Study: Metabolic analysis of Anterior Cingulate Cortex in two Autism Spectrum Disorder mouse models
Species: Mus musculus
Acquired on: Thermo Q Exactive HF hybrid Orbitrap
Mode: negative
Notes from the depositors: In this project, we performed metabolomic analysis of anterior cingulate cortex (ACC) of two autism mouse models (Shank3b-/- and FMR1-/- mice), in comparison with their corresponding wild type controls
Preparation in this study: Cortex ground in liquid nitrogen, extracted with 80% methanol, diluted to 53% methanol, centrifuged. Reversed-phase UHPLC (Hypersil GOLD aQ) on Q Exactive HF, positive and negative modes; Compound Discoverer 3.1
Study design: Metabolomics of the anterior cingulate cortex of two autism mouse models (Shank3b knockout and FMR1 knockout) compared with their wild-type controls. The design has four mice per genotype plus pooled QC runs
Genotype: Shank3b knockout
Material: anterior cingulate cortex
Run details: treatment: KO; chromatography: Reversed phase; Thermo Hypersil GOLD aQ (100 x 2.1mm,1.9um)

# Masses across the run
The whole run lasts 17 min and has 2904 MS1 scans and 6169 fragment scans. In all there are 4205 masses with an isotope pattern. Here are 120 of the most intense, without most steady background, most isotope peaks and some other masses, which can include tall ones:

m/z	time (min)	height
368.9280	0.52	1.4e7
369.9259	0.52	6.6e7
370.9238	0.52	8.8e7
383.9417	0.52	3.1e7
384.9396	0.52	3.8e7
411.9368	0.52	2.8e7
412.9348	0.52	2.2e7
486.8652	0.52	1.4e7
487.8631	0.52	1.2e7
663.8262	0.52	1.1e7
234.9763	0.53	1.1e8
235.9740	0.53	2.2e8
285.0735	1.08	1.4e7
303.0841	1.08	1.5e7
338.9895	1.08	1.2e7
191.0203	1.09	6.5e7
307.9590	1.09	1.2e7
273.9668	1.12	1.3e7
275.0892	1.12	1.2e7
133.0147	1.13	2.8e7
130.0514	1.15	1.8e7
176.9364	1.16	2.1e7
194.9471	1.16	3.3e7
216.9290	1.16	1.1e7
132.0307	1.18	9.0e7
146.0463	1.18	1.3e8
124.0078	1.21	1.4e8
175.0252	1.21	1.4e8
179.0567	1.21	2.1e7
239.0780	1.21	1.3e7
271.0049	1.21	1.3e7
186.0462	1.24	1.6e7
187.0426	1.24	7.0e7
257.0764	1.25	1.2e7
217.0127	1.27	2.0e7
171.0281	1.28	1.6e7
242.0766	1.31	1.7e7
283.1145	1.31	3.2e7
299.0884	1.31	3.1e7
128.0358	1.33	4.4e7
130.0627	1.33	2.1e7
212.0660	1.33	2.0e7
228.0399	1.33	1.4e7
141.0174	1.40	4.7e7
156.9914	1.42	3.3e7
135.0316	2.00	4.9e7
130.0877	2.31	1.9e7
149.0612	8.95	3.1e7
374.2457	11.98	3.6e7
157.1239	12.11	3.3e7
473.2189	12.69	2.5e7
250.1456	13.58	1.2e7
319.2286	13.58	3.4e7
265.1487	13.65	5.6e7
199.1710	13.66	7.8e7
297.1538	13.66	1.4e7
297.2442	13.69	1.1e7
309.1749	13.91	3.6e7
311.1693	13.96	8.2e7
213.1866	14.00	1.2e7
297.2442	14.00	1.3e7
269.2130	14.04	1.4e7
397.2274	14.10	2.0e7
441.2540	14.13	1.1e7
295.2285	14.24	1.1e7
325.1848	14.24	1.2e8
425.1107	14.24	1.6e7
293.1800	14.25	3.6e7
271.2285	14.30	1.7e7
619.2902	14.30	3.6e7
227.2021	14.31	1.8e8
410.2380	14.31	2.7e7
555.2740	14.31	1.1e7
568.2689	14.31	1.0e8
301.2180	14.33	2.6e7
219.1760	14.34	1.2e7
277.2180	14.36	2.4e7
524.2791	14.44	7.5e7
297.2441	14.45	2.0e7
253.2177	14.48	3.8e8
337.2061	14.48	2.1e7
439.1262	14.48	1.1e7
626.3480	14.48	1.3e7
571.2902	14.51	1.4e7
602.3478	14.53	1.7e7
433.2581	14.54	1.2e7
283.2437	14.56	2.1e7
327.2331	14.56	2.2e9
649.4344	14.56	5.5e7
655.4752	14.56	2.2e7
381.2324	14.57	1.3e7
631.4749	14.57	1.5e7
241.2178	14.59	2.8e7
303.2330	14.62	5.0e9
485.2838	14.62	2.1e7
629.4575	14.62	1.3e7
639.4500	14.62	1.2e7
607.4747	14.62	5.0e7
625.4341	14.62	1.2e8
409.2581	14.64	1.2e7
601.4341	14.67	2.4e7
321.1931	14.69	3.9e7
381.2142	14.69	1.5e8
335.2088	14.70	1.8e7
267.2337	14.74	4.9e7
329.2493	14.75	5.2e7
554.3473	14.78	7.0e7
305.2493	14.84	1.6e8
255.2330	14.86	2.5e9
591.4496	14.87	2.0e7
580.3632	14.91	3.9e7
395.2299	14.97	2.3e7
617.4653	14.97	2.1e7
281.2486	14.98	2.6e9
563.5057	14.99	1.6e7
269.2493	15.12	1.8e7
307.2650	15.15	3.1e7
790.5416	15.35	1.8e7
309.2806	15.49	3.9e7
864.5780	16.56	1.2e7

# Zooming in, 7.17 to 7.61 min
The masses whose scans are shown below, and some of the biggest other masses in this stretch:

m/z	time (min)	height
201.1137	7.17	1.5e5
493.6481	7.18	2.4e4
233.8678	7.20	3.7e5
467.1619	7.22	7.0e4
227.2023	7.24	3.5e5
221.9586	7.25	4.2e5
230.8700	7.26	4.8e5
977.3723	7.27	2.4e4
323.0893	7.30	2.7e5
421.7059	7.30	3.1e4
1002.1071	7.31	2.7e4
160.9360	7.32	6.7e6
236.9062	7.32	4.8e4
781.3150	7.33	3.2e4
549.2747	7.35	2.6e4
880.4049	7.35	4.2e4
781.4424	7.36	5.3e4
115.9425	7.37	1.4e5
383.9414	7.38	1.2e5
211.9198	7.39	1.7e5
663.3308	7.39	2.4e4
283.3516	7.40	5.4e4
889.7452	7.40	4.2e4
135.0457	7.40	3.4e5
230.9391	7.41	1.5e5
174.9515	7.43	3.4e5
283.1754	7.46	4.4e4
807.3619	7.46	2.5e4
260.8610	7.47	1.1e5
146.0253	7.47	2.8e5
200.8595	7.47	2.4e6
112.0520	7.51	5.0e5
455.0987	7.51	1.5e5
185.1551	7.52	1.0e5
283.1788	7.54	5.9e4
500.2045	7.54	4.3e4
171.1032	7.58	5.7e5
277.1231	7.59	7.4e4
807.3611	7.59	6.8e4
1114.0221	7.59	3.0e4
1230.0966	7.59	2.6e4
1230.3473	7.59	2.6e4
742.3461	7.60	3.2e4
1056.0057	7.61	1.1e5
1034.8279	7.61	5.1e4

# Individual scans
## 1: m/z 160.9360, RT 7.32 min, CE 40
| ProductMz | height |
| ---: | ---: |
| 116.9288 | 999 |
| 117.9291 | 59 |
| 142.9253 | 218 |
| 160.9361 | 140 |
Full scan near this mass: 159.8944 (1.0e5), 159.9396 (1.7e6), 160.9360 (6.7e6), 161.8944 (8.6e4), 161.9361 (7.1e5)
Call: Likely inorganic or metal-containing ion. (p = 0.80)

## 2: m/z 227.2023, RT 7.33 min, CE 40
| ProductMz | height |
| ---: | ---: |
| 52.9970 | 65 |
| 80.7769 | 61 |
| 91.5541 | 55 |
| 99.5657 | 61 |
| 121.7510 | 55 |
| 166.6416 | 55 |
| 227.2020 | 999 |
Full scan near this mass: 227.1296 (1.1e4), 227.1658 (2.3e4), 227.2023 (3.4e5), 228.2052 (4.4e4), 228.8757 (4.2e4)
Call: Tentative composition C14H27O2-. This scan alone may not settle the call.

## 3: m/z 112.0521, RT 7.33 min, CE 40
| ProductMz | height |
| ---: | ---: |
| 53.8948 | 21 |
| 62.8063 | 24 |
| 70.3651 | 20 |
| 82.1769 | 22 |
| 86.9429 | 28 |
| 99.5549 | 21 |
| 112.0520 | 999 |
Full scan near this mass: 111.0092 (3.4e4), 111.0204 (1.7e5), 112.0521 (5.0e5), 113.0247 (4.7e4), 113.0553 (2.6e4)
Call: Ion formula C4H6N3O-; adduct and structure open. This scan alone may not settle the call.

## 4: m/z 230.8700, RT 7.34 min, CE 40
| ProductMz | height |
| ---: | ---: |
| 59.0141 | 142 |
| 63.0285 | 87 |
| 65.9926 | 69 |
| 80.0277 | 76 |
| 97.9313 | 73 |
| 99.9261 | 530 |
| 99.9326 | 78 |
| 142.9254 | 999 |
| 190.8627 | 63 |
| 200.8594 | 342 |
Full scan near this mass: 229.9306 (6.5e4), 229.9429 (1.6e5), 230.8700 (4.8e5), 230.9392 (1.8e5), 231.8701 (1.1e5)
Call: Likely inorganic or metal-containing ion. (p = 0.80)

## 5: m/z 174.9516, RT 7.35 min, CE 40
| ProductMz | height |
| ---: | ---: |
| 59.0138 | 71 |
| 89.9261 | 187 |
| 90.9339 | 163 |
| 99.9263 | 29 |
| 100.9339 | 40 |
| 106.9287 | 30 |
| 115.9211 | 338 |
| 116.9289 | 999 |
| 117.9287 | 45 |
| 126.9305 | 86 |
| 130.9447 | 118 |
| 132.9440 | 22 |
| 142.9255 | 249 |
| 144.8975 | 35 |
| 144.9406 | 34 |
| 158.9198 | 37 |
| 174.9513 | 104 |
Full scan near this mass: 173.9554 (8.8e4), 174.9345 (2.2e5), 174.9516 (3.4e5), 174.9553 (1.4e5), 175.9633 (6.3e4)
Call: Likely inorganic or metal-containing ion. (p = 0.80) The spectrum may be mixed.

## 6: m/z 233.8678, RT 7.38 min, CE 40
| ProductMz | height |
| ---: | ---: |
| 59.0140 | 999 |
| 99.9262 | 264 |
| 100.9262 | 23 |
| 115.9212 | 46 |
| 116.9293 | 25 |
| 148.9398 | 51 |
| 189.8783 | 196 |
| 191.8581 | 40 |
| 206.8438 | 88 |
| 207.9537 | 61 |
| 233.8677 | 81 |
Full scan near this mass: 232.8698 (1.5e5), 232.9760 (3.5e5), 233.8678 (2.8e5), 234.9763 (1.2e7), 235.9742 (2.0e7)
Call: Likely inorganic or metal-containing ion. (p = 0.80)

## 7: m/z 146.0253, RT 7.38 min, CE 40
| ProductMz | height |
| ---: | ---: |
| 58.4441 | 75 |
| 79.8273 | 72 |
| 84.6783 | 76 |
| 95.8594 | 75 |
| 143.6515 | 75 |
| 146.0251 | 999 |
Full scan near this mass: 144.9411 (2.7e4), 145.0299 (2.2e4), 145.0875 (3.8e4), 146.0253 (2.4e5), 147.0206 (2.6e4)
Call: Tentative composition C8H4NO2-. This scan alone may not settle the call.

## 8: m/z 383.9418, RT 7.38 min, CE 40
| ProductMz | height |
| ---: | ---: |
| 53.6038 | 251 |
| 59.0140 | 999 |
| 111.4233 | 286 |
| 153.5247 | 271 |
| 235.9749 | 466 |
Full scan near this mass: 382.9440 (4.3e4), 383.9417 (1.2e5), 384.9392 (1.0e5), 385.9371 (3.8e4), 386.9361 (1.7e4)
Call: Likely inorganic or metal-containing ion. This scan alone may not settle the call. (p = 0.78)

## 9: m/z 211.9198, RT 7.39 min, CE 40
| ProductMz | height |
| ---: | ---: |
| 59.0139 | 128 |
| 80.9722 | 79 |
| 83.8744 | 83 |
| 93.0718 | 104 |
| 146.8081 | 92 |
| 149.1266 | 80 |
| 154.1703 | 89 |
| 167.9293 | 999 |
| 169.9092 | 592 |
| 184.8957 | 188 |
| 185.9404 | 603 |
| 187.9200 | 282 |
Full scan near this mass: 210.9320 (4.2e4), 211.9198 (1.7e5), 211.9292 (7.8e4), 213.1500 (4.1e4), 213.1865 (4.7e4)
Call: Likely inorganic or metal-containing ion. (p = 0.80)

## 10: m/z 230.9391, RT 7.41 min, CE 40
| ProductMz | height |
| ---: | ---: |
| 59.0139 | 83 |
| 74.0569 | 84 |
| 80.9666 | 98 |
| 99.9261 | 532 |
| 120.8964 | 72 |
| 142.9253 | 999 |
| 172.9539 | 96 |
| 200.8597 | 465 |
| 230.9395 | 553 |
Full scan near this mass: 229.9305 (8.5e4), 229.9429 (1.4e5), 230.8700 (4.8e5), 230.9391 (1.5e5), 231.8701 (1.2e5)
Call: Likely inorganic or metal-containing ion. (p = 0.80) The spectrum may be mixed.

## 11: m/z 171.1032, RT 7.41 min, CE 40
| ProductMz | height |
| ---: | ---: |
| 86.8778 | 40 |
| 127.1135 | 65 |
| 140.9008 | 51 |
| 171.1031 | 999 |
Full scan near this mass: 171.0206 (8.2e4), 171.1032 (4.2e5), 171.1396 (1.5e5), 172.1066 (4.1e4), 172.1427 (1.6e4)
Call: Ion formula C9H15O3-; adduct and structure open.

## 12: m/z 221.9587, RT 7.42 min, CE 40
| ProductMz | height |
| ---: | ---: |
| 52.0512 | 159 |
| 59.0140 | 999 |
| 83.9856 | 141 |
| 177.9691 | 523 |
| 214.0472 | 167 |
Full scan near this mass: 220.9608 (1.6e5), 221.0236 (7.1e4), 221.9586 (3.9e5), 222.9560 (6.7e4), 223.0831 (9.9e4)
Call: Losses from the precursor: CO2 to 177.9691. Formula: undetermined. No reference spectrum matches.

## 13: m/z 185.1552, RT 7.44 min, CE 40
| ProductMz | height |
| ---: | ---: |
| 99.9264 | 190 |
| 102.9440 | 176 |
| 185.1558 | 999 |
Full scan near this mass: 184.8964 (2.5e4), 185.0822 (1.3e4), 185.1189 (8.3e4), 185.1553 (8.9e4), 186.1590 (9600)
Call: Tentative composition C11H21O2-. This scan alone may not settle the call. The spectrum may be mixed.

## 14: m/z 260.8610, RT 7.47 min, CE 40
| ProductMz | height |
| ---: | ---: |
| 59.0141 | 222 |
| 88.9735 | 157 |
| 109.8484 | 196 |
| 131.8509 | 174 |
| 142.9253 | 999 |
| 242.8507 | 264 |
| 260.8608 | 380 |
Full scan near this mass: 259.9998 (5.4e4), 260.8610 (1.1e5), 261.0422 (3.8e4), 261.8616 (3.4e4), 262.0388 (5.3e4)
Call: Likely inorganic or metal-containing ion. (p = 0.65)

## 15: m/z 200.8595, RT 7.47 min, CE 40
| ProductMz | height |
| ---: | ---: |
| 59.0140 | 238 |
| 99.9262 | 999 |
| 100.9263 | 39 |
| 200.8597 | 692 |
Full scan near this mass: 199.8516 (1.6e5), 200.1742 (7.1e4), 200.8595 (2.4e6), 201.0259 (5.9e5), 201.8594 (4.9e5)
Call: Likely inorganic or metal-containing ion. This scan alone may not settle the call. (p = 0.78)

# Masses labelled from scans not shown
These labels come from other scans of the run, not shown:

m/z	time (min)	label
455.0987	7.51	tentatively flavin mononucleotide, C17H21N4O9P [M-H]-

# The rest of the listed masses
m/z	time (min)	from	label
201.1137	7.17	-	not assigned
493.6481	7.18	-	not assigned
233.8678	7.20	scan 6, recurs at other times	probably an inorganic or metal-containing ion (perhaps background, or a peak's tail)
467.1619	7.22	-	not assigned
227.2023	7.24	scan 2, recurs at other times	tentatively C14H27O2- (perhaps background, or a peak's tail)
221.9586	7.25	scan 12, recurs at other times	not assigned (perhaps background, or a peak's tail)
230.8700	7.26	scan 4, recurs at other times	probably an inorganic or metal-containing ion (perhaps background, or a peak's tail)
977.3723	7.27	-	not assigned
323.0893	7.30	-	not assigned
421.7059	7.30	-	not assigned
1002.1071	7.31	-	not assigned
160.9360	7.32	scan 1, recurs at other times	probably an inorganic or metal-containing ion (perhaps background, or a peak's tail)
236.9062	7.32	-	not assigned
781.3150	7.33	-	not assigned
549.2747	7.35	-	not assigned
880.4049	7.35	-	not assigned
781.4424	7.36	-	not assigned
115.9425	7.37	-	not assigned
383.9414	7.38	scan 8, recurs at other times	probably an inorganic or metal-containing ion (perhaps background, or a peak's tail)
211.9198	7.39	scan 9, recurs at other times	probably an inorganic or metal-containing ion (perhaps background, or a peak's tail)
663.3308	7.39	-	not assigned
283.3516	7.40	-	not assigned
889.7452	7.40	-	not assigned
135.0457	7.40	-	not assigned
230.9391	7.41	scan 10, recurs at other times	probably an inorganic or metal-containing ion (perhaps background, or a peak's tail)
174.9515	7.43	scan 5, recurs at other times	probably an inorganic or metal-containing ion (perhaps background, or a peak's tail)
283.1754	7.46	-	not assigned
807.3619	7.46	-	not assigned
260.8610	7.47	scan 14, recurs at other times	probably an inorganic or metal-containing ion (perhaps background, or a peak's tail)
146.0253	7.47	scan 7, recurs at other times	tentatively C8H4NO2- (perhaps background, or a peak's tail)
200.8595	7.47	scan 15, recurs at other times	probably an inorganic or metal-containing ion (perhaps background, or a peak's tail)
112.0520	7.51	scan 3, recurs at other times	probably C4H6N3O- (perhaps background, or a peak's tail)
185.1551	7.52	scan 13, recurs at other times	tentatively C11H21O2- (the spectrum may be mixed) (perhaps background, or a peak's tail)
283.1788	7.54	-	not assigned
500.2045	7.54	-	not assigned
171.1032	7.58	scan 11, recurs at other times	probably C9H15O3- (perhaps background, or a peak's tail)
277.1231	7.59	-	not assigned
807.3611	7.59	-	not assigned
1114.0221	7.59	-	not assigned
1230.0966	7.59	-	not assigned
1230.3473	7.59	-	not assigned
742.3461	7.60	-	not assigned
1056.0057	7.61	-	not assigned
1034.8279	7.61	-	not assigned